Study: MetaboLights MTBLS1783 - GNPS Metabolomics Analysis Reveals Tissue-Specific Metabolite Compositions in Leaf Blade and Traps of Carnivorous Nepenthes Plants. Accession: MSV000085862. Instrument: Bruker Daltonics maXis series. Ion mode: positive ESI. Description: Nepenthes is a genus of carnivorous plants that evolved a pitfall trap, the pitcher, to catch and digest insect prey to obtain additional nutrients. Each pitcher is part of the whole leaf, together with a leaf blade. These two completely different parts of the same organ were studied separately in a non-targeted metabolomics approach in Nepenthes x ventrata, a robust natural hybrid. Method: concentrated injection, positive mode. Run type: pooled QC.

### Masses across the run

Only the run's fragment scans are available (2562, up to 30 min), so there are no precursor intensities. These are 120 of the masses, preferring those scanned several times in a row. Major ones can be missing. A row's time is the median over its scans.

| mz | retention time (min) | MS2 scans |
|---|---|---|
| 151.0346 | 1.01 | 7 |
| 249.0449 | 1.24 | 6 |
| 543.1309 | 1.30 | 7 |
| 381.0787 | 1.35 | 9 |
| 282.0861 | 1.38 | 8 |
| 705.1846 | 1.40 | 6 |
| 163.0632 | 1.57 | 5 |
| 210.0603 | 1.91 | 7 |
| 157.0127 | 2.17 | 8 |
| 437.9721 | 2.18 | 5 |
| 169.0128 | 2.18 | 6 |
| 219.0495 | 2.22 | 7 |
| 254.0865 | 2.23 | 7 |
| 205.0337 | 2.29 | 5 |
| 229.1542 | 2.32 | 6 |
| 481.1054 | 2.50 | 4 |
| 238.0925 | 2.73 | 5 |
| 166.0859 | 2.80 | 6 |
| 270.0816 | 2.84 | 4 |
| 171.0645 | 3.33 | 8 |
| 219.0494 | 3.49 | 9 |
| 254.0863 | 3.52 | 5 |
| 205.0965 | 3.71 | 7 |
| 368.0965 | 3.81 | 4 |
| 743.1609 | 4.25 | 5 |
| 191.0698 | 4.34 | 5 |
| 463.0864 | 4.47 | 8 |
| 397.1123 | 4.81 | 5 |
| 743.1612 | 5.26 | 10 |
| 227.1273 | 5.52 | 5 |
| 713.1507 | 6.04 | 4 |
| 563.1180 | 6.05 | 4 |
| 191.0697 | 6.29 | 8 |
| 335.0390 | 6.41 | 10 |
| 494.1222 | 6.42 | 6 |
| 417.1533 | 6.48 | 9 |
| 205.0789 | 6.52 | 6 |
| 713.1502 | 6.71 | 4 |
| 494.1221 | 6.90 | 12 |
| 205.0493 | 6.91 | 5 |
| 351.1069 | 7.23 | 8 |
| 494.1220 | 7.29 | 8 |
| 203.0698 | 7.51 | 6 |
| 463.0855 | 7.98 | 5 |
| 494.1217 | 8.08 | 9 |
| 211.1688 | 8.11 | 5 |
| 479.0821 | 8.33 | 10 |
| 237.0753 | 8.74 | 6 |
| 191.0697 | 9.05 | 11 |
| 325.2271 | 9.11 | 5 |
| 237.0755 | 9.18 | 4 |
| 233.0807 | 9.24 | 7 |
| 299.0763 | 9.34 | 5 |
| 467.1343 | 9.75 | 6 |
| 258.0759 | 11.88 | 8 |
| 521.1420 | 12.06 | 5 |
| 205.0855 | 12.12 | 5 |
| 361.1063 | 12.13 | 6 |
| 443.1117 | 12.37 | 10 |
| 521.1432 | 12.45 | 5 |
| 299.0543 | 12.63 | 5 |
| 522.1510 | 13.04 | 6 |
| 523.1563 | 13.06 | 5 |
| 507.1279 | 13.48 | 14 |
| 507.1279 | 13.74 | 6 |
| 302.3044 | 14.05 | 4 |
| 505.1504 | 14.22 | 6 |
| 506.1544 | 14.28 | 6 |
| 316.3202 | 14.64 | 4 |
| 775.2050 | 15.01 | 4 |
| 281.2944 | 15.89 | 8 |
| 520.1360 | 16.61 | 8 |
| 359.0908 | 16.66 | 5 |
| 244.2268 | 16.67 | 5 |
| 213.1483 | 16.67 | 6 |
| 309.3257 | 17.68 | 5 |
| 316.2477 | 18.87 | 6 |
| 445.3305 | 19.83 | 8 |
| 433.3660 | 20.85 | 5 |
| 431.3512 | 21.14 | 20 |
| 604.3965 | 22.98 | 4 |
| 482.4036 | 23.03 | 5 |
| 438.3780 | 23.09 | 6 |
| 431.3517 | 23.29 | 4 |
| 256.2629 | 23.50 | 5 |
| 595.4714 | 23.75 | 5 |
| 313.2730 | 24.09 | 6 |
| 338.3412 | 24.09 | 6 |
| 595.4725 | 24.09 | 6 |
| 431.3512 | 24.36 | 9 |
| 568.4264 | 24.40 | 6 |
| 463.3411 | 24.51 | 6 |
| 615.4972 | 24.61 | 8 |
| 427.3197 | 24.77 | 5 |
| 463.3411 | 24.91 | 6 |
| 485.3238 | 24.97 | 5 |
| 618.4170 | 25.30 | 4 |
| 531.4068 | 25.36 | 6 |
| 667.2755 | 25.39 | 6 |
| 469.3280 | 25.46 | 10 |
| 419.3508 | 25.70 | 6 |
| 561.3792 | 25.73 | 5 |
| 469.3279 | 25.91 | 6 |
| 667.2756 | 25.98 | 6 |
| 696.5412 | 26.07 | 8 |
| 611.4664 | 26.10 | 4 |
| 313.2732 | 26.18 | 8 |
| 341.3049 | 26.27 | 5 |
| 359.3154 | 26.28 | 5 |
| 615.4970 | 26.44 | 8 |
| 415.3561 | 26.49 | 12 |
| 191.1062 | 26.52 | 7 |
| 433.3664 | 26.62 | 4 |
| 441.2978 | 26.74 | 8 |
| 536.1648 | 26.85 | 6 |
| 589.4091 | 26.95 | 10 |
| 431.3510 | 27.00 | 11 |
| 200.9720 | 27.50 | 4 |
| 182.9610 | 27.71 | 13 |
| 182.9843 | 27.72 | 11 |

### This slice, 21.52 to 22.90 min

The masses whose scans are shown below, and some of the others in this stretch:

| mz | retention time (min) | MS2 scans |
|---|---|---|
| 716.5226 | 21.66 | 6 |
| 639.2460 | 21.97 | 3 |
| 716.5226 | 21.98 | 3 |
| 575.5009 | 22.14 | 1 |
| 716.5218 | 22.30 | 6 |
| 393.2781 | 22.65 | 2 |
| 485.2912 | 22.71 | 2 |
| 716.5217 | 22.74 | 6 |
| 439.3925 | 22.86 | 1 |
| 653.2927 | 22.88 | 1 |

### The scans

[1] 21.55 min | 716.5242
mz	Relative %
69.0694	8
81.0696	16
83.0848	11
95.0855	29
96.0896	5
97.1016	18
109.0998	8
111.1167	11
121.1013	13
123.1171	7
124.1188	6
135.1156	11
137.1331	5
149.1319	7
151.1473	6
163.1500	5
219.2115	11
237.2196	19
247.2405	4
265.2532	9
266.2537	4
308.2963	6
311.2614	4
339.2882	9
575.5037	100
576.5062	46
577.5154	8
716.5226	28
phosphatidylethanolamine; PE 34:2; C39H74NO8P; [M+H]+. Sum composition; the individual chains are not resolved.
Annotated peaks: 69.0694 C5H9+; 81.0696 C6H9+; 83.0848 C6H11+; 95.0855 C7H11+; 97.1016 C7H13+; 111.1167 C8H15+; 121.1013 C9H13+; 123.1171 C9H15+; 135.1156 C10H15+; 137.1331 C10H17+; 149.1319 C11H17+; 151.1473 C11H19+; 247.2405 C18H31+; 265.2532 C18H33O+; 339.2882 C21H39O3+; 575.5037 C37H67O4+ loss of C2H8NO4P; 577.5154 C37H69O4+ loss of C2H6NO4P; 716.5226 C39H75NO8P+ precursor

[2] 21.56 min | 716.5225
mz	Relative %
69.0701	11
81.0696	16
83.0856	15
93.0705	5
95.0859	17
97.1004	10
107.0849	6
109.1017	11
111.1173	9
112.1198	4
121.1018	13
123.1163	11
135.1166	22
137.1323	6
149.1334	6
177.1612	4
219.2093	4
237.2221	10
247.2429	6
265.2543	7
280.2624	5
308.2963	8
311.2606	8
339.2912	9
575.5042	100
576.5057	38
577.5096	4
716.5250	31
Level 3: PE 34:2 | C39H74NO8P | [M+H]+.
Annotated peaks: 69.0701 C5H9+; 81.0696 C6H9+; 83.0856 C6H11+; 93.0705 C7H9+; 95.0859 C7H11+; 97.1004 C7H13+; 107.0849 C8H11+; 109.1017 C8H13+; 111.1173 C8H15+; 121.1018 C9H13+; 123.1163 C9H15+; 135.1166 C10H15+; 137.1323 C10H17+; 280.2624 C18H34NO+; 575.5042 C37H67O4+ loss of C2H8NO4P; 716.5250 C39H75NO8P+ precursor

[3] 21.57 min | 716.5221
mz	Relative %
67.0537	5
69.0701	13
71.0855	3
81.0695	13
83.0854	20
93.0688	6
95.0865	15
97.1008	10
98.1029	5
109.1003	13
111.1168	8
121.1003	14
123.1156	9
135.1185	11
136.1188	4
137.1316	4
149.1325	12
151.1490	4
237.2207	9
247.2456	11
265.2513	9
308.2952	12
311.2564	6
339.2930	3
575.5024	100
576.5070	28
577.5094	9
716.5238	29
[M+H]+ of PE 34:2, C39H74NO8P (rule-based lipid annotation).
Annotated peaks: 67.0537 C5H7+; 69.0701 C5H9+; 81.0695 C6H9+; 83.0854 C6H11+; 93.0688 C7H9+; 97.1008 C7H13+; 109.1003 C8H13+; 111.1168 C8H15+; 121.1003 C9H13+; 123.1156 C9H15+; 149.1325 C11H17+; 237.2207 C16H29O+; 265.2513 C18H33O+; 308.2952 C20H38NO+; 311.2564 C19H35O3+; 575.5024 C37H67O4+ loss of C2H8NO4P; 716.5238 C39H75NO8P+ precursor

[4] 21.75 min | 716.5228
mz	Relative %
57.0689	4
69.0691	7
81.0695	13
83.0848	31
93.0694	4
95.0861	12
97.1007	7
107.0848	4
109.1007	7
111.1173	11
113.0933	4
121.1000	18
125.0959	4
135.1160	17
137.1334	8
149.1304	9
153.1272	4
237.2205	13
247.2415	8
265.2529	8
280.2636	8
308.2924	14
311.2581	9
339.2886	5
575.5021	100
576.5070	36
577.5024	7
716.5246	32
PE 34:2, C39H74NO8P, [M+H]+; phosphatidylethanolamine by its class-specific fragments. Only the total of carbons and double bonds is known.
Annotated peaks: 57.0689 C4H9+; 69.0691 C5H9+; 81.0695 C6H9+; 83.0848 C6H11+; 93.0694 C7H9+; 95.0861 C7H11+; 97.1007 C7H13+; 109.1007 C8H13+; 111.1173 C8H15+; 121.1000 C9H13+; 125.0959 C8H13O+; 135.1160 C10H15+; 237.2205 C16H29O+; 247.2415 C18H31+; 265.2529 C18H33O+; 280.2636 C18H34NO+; 311.2581 C19H35O3+; 339.2886 C21H39O3+; 575.5021 C37H67O4+ loss of C2H8NO4P; 716.5246 C39H75NO8P+ precursor

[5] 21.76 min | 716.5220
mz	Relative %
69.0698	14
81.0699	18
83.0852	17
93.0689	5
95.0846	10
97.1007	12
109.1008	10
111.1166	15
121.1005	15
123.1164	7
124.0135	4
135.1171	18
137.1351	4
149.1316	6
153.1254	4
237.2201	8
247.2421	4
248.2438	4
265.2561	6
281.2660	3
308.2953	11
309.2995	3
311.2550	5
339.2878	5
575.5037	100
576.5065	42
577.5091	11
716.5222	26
phosphatidylethanolamine; PE 34:2; C39H74NO8P; [M+H]+. Only the total of carbons and double bonds is known.
Annotated peaks: 69.0698 C5H9+; 81.0699 C6H9+; 83.0852 C6H11+; 93.0689 C7H9+; 95.0846 C7H11+; 97.1007 C7H13+; 109.1008 C8H13+; 111.1166 C8H15+; 121.1005 C9H13+; 123.1164 C9H15+; 135.1171 C10H15+; 149.1316 C11H17+; 237.2201 C16H29O+; 308.2953 C20H38NO+; 339.2878 C21H39O3+; 575.5037 C37H67O4+ loss of C2H8NO4P; 716.5222 C39H75NO8P+ precursor

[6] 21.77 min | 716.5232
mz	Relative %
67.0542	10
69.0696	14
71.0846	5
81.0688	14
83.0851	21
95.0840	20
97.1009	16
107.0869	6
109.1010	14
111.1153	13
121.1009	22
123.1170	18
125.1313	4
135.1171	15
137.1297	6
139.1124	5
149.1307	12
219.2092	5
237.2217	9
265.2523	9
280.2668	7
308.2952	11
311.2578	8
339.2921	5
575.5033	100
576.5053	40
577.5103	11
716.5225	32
Level 3: PE 34:2 | C39H74NO8P | [M+H]+. Sum composition; the individual chains are not resolved.
Annotated peaks: 67.0542 C5H7+; 69.0696 C5H9+; 71.0846 C5H11+; 81.0688 C6H9+; 83.0851 C6H11+; 97.1009 C7H13+; 109.1010 C8H13+; 121.1009 C9H13+; 123.1170 C9H15+; 125.1313 C9H17+; 135.1171 C10H15+; 139.1124 C9H15O+; 237.2217 C16H29O+; 265.2523 C18H33O+; 308.2952 C20H38NO+; 311.2578 C19H35O3+; 575.5033 C37H67O4+ loss of C2H8NO4P; 716.5225 C39H75NO8P+ precursor

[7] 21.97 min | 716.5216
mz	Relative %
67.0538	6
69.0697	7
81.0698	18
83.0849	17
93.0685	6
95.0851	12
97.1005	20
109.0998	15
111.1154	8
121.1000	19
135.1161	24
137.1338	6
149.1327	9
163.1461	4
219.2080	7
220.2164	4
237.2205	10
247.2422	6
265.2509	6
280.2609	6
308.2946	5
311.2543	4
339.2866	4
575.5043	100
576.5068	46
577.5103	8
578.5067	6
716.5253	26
phosphatidylethanolamine; PE 34:2; C39H74NO8P; [M+H]+.
Annotated peaks: 67.0538 C5H7+; 69.0697 C5H9+; 81.0698 C6H9+; 83.0849 C6H11+; 95.0851 C7H11+; 97.1005 C7H13+; 135.1161 C10H15+; 149.1327 C11H17+; 237.2205 C16H29O+; 247.2422 C18H31+; 265.2509 C18H33O+; 308.2946 C20H38NO+; 575.5043 C37H67O4+ loss of C2H8NO4P; 716.5253 C39H75NO8P+ precursor

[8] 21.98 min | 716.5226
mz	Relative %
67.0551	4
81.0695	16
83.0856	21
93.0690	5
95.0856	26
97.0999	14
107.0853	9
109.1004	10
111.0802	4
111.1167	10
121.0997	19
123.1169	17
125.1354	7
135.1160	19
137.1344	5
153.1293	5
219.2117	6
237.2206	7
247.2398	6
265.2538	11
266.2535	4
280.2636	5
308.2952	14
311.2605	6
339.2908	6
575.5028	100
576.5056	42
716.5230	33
Lipid: PE 34:2 (C39H74NO8P, [M+H]+). Sum composition; the individual chains are not resolved.
Annotated peaks: 81.0695 C6H9+; 83.0856 C6H11+; 93.0690 C7H9+; 95.0856 C7H11+; 107.0853 C8H11+; 109.1004 C8H13+; 111.1167 C8H15+; 123.1169 C9H15+; 135.1160 C10H15+; 237.2206 C16H29O+; 280.2636 C18H34NO+; 308.2952 C20H38NO+; 575.5028 C37H67O4+ loss of C2H8NO4P; 716.5230 C39H75NO8P+ precursor

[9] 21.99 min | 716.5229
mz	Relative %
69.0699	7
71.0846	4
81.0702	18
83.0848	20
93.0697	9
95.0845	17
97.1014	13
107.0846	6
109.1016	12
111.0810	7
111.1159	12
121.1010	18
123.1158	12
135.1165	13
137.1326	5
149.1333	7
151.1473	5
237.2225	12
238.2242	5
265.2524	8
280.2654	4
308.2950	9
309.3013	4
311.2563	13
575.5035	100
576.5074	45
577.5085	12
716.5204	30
Fragments are those of a phosphatidylethanolamine. Mass fits PE 34:2, C39H74NO8P, as [M+H]+.
Annotated peaks: 69.0699 C5H9+; 71.0846 C5H11+; 81.0702 C6H9+; 83.0848 C6H11+; 93.0697 C7H9+; 95.0845 C7H11+; 97.1014 C7H13+; 107.0846 C8H11+; 109.1016 C8H13+; 111.0810 C7H11O+; 111.1159 C8H15+; 121.1010 C9H13+; 123.1158 C9H15+; 135.1165 C10H15+; 137.1326 C10H17+; 151.1473 C11H19+; 265.2524 C18H33O+; 308.2950 C20H38NO+; 311.2563 C19H35O3+; 575.5035 C37H67O4+ loss of C2H8NO4P; 716.5204 C39H75NO8P+ precursor

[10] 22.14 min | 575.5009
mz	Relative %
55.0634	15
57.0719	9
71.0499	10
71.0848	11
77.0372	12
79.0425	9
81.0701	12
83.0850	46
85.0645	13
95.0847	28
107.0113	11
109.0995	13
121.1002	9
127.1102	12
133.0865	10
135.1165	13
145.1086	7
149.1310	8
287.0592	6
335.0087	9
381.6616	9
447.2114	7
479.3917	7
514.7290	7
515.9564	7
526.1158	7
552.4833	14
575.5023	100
Tentative composition C37H67O4+.

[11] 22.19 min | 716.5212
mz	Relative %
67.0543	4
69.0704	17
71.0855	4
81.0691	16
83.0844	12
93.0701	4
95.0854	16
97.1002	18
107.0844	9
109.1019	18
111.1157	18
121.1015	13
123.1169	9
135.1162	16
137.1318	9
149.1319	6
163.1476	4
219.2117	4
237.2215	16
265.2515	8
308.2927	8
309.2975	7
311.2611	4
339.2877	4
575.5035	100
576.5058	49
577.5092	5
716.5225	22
PE 34:2, C39H74NO8P, [M+H]+; phosphatidylethanolamine by its class-specific fragments.
Annotated peaks: 67.0543 C5H7+; 69.0704 C5H9+; 71.0855 C5H11+; 81.0691 C6H9+; 93.0701 C7H9+; 95.0854 C7H11+; 97.1002 C7H13+; 107.0844 C8H11+; 109.1019 C8H13+; 111.1157 C8H15+; 121.1015 C9H13+; 123.1169 C9H15+; 135.1162 C10H15+; 137.1318 C10H17+; 149.1319 C11H17+; 163.1476 C12H19+; 237.2215 C16H29O+; 265.2515 C18H33O+; 339.2877 C21H39O3+; 575.5035 C37H67O4+ loss of C2H8NO4P; 716.5225 C39H75NO8P+ precursor

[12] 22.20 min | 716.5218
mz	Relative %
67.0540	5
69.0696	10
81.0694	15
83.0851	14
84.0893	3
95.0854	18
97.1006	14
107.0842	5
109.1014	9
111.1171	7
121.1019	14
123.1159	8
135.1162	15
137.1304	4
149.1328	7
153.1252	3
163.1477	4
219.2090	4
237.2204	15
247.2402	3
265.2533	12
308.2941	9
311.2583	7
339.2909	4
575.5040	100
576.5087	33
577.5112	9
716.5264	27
Fragments are those of a phosphatidylethanolamine. Mass fits PE 34:2, C39H74NO8P, as [M+H]+.
Annotated peaks: 67.0540 C5H7+; 69.0696 C5H9+; 81.0694 C6H9+; 83.0851 C6H11+; 95.0854 C7H11+; 97.1006 C7H13+; 109.1014 C8H13+; 111.1171 C8H15+; 121.1019 C9H13+; 123.1159 C9H15+; 135.1162 C10H15+; 149.1328 C11H17+; 237.2204 C16H29O+; 265.2533 C18H33O+; 308.2941 C20H38NO+; 311.2583 C19H35O3+; 575.5040 C37H67O4+ loss of C2H8NO4P; 716.5264 C39H75NO8P+ precursor

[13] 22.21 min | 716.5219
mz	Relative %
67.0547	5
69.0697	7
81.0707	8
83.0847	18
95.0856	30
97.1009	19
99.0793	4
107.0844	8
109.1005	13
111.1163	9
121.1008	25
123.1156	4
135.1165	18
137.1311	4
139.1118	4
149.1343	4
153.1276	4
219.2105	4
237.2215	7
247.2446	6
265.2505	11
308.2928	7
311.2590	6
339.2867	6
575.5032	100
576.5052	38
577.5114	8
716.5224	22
Fragments are those of a phosphatidylethanolamine. Mass fits PE 34:2, C39H74NO8P, as [M+H]+.
Annotated peaks: 67.0547 C5H7+; 69.0697 C5H9+; 81.0707 C6H9+; 83.0847 C6H11+; 95.0856 C7H11+; 97.1009 C7H13+; 107.0844 C8H11+; 109.1005 C8H13+; 111.1163 C8H15+; 121.1008 C9H13+; 135.1165 C10H15+; 153.1276 C10H17O+; 237.2215 C16H29O+; 308.2928 C20H38NO+; 311.2590 C19H35O3+; 575.5032 C37H67O4+ loss of C2H8NO4P; 716.5224 C39H75NO8P+ precursor

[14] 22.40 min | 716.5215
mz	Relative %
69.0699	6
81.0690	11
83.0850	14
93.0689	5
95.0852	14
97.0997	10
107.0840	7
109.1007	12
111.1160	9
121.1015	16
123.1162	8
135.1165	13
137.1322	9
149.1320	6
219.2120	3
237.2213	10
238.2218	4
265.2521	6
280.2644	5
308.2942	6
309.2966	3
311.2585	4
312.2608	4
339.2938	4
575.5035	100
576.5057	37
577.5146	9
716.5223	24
Lipid: PE 34:2 (C39H74NO8P, [M+H]+).
Annotated peaks: 69.0699 C5H9+; 81.0690 C6H9+; 83.0850 C6H11+; 93.0689 C7H9+; 95.0852 C7H11+; 109.1007 C8H13+; 111.1160 C8H15+; 121.1015 C9H13+; 123.1162 C9H15+; 135.1165 C10H15+; 137.1322 C10H17+; 149.1320 C11H17+; 237.2213 C16H29O+; 265.2521 C18H33O+; 308.2942 C20H38NO+; 311.2585 C19H35O3+; 575.5035 C37H67O4+ loss of C2H8NO4P; 716.5223 C39H75NO8P+ precursor

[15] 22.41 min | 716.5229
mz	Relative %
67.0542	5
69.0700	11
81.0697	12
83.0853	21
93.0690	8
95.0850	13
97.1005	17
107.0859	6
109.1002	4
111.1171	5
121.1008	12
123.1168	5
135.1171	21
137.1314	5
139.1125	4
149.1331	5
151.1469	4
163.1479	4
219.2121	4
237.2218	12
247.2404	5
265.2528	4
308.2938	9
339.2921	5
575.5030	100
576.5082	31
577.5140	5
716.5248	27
phosphatidylethanolamine; PE 34:2; C39H74NO8P; [M+H]+.
Annotated peaks: 67.0542 C5H7+; 69.0700 C5H9+; 81.0697 C6H9+; 83.0853 C6H11+; 93.0690 C7H9+; 95.0850 C7H11+; 97.1005 C7H13+; 107.0859 C8H11+; 109.1002 C8H13+; 111.1171 C8H15+; 121.1008 C9H13+; 123.1168 C9H15+; 135.1171 C10H15+; 137.1314 C10H17+; 149.1331 C11H17+; 151.1469 C11H19+; 163.1479 C12H19+; 237.2218 C16H29O+; 247.2404 C18H31+; 308.2938 C20H38NO+; 575.5030 C37H67O4+ loss of C2H8NO4P; 716.5248 C39H75NO8P+ precursor

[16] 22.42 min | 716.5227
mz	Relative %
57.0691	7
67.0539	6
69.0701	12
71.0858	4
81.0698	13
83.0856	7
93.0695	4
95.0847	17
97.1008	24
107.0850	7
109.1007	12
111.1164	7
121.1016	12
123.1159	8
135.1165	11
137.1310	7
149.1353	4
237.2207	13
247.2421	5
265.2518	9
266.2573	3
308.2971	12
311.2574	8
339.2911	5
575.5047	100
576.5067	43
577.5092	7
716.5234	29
PE 34:2, C39H74NO8P, [M+H]+; phosphatidylethanolamine by its class-specific fragments. Sum composition; the individual chains are not resolved.
Annotated peaks: 57.0691 C4H9+; 67.0539 C5H7+; 69.0701 C5H9+; 81.0698 C6H9+; 83.0856 C6H11+; 95.0847 C7H11+; 97.1008 C7H13+; 107.0850 C8H11+; 109.1007 C8H13+; 111.1164 C8H15+; 121.1016 C9H13+; 123.1159 C9H15+; 135.1165 C10H15+; 237.2207 C16H29O+; 247.2421 C18H31+; 265.2518 C18H33O+; 311.2574 C19H35O3+; 575.5047 C37H67O4+ loss of C2H8NO4P; 716.5234 C39H75NO8P+ precursor

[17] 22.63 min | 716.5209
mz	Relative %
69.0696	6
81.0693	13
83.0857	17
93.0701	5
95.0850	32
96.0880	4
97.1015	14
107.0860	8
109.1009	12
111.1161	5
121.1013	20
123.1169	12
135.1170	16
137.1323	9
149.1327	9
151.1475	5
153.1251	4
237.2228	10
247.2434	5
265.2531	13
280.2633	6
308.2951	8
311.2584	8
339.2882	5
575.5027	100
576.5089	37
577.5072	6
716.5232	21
phosphatidylethanolamine; PE 34:2; C39H74NO8P; [M+H]+.
Annotated peaks: 69.0696 C5H9+; 81.0693 C6H9+; 83.0857 C6H11+; 93.0701 C7H9+; 95.0850 C7H11+; 97.1015 C7H13+; 107.0860 C8H11+; 109.1009 C8H13+; 111.1161 C8H15+; 121.1013 C9H13+; 123.1169 C9H15+; 135.1170 C10H15+; 137.1323 C10H17+; 149.1327 C11H17+; 151.1475 C11H19+; 265.2531 C18H33O+; 280.2633 C18H34NO+; 308.2951 C20H38NO+; 311.2584 C19H35O3+; 339.2882 C21H39O3+; 575.5027 C37H67O4+ loss of C2H8NO4P; 716.5232 C39H75NO8P+ precursor

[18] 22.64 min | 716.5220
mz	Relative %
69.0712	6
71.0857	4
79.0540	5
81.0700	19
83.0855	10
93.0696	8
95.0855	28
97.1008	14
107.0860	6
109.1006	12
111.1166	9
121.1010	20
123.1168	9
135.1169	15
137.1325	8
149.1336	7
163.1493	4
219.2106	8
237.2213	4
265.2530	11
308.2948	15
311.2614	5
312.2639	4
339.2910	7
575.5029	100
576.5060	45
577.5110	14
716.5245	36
Level 3: PE 34:2 | C39H74NO8P | [M+H]+. Only the total of carbons and double bonds is known.
Annotated peaks: 71.0857 C5H11+; 79.0540 C6H7+; 81.0700 C6H9+; 83.0855 C6H11+; 93.0696 C7H9+; 95.0855 C7H11+; 97.1008 C7H13+; 107.0860 C8H11+; 109.1006 C8H13+; 111.1166 C8H15+; 121.1010 C9H13+; 123.1168 C9H15+; 135.1169 C10H15+; 137.1325 C10H17+; 219.2106 C16H27+; 237.2213 C16H29O+; 265.2530 C18H33O+; 308.2948 C20H38NO+; 575.5029 C37H67O4+ loss of C2H8NO4P; 716.5245 C39H75NO8P+ precursor

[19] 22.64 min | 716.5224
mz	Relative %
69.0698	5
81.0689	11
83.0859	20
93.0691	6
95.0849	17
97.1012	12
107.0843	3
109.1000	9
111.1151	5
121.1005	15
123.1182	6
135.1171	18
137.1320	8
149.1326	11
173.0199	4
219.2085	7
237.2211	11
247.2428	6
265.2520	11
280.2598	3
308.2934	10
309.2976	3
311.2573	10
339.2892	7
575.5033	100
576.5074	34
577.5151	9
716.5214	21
PE 34:2, C39H74NO8P, [M+H]+; phosphatidylethanolamine by its class-specific fragments.
Annotated peaks: 69.0698 C5H9+; 81.0689 C6H9+; 83.0859 C6H11+; 93.0691 C7H9+; 95.0849 C7H11+; 97.1012 C7H13+; 109.1000 C8H13+; 121.1005 C9H13+; 135.1171 C10H15+; 137.1320 C10H17+; 149.1326 C11H17+; 173.0199 C3H10O6P+; 237.2211 C16H29O+; 265.2520 C18H33O+; 308.2934 C20H38NO+; 311.2573 C19H35O3+; 339.2892 C21H39O3+; 575.5033 C37H67O4+ loss of C2H8NO4P; 716.5214 C39H75NO8P+ precursor

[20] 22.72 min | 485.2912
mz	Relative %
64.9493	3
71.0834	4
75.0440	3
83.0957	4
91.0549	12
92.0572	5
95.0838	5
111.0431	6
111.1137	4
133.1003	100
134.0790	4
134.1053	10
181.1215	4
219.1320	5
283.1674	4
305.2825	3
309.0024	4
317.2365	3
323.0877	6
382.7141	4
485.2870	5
Tentatively CCCc1ccc(C2OC(C(O)CO)C3OC(c4ccc(CCC)cc4)OC(CCC)C3O2)cc1 or a related isomer (C29H40O6, [M+H]+). A better scan would help confirm this. (p = 0.55).
Annotated peaks: 91.0549 C7H7+; 111.0431 C6H7O2+; 133.1003 C10H13+; 283.1674 C19H23O2+; 485.2870 C29H41O6+ precursor
Chance of each structure for C29H40O6 [M+H]+: 0.40 CCCc1ccc(C2OC(C(O)CO)C3OC(c4ccc(CCC)cc4)OC(CCC)C3O2)cc1; 0.60 something else

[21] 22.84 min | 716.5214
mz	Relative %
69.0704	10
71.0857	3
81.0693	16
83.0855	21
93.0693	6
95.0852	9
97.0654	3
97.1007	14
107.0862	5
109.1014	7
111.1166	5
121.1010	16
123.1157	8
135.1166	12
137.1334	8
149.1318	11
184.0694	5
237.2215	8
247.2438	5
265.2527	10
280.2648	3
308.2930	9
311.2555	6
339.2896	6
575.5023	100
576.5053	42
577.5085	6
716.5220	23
[M+H]+ of PE 34:2, C39H74NO8P (rule-based lipid annotation).
Annotated peaks: 69.0704 C5H9+; 81.0693 C6H9+; 83.0855 C6H11+; 93.0693 C7H9+; 95.0852 C7H11+; 97.1007 C7H13+; 107.0862 C8H11+; 109.1014 C8H13+; 111.1166 C8H15+; 121.1010 C9H13+; 123.1157 C9H15+; 135.1166 C10H15+; 149.1318 C11H17+; 237.2215 C16H29O+; 265.2527 C18H33O+; 308.2930 C20H38NO+; 339.2896 C21H39O3+; 575.5023 C37H67O4+ loss of C2H8NO4P; 716.5220 C39H75NO8P+ precursor

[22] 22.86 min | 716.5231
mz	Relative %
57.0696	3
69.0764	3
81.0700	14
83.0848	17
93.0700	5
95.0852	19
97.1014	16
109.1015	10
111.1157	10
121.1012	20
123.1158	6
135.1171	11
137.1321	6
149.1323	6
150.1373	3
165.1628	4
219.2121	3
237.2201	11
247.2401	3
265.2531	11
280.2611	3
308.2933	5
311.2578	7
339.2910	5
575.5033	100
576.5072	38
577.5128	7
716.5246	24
Fragments are those of a phosphatidylethanolamine. Mass fits PE 34:2, C39H74NO8P, as [M+H]+. Sum composition; the individual chains are not resolved.
Annotated peaks: 81.0700 C6H9+; 83.0848 C6H11+; 93.0700 C7H9+; 95.0852 C7H11+; 97.1014 C7H13+; 109.1015 C8H13+; 111.1157 C8H15+; 121.1012 C9H13+; 123.1158 C9H15+; 135.1171 C10H15+; 137.1321 C10H17+; 149.1323 C11H17+; 237.2201 C16H29O+; 265.2531 C18H33O+; 308.2933 C20H38NO+; 311.2578 C19H35O3+; 575.5033 C37H67O4+ loss of C2H8NO4P; 716.5246 C39H75NO8P+ precursor

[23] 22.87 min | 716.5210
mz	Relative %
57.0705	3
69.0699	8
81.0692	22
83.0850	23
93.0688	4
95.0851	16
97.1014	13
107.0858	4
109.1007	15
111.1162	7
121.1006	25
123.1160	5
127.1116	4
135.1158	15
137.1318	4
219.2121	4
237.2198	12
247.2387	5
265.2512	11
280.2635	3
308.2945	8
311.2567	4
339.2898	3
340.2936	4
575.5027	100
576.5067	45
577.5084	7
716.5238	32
PE 34:2, C39H74NO8P, [M+H]+; phosphatidylethanolamine by its class-specific fragments.
Annotated peaks: 69.0699 C5H9+; 81.0692 C6H9+; 83.0850 C6H11+; 93.0688 C7H9+; 95.0851 C7H11+; 97.1014 C7H13+; 107.0858 C8H11+; 109.1007 C8H13+; 111.1162 C8H15+; 121.1006 C9H13+; 123.1160 C9H15+; 127.1116 C8H15O+; 135.1158 C10H15+; 237.2198 C16H29O+; 265.2512 C18H33O+; 308.2945 C20H38NO+; 575.5027 C37H67O4+ loss of C2H8NO4P; 716.5238 C39H75NO8P+ precursor

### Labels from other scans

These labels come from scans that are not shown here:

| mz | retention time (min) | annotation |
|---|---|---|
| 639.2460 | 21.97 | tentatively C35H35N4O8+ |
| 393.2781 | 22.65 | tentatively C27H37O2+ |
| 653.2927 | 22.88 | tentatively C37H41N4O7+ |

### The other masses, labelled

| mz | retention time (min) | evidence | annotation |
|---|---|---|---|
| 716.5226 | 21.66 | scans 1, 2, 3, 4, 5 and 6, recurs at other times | PE 34:2, C39H74NO8P [M+H]+ (perhaps background, or a peak's tail) |
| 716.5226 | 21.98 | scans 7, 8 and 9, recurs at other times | PE 34:2, C39H74NO8P [M+H]+ (perhaps background, or a peak's tail) |
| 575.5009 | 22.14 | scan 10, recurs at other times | tentatively C37H67O4+ (perhaps background, or a peak's tail) |
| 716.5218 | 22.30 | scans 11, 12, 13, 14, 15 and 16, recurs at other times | PE 34:2, C39H74NO8P [M+H]+ (perhaps background, or a peak's tail) |
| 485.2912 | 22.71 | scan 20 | tentatively CCCc1ccc(C2OC(C(O)CO)C3OC(c4ccc(CCC)cc4)OC(CCC)C3O2)cc1 or an isomer, C29H40O6 [M+H]+ |
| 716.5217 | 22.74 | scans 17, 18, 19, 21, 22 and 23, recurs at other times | PE 34:2, C39H74NO8P [M+H]+ (perhaps background, or a peak's tail) |
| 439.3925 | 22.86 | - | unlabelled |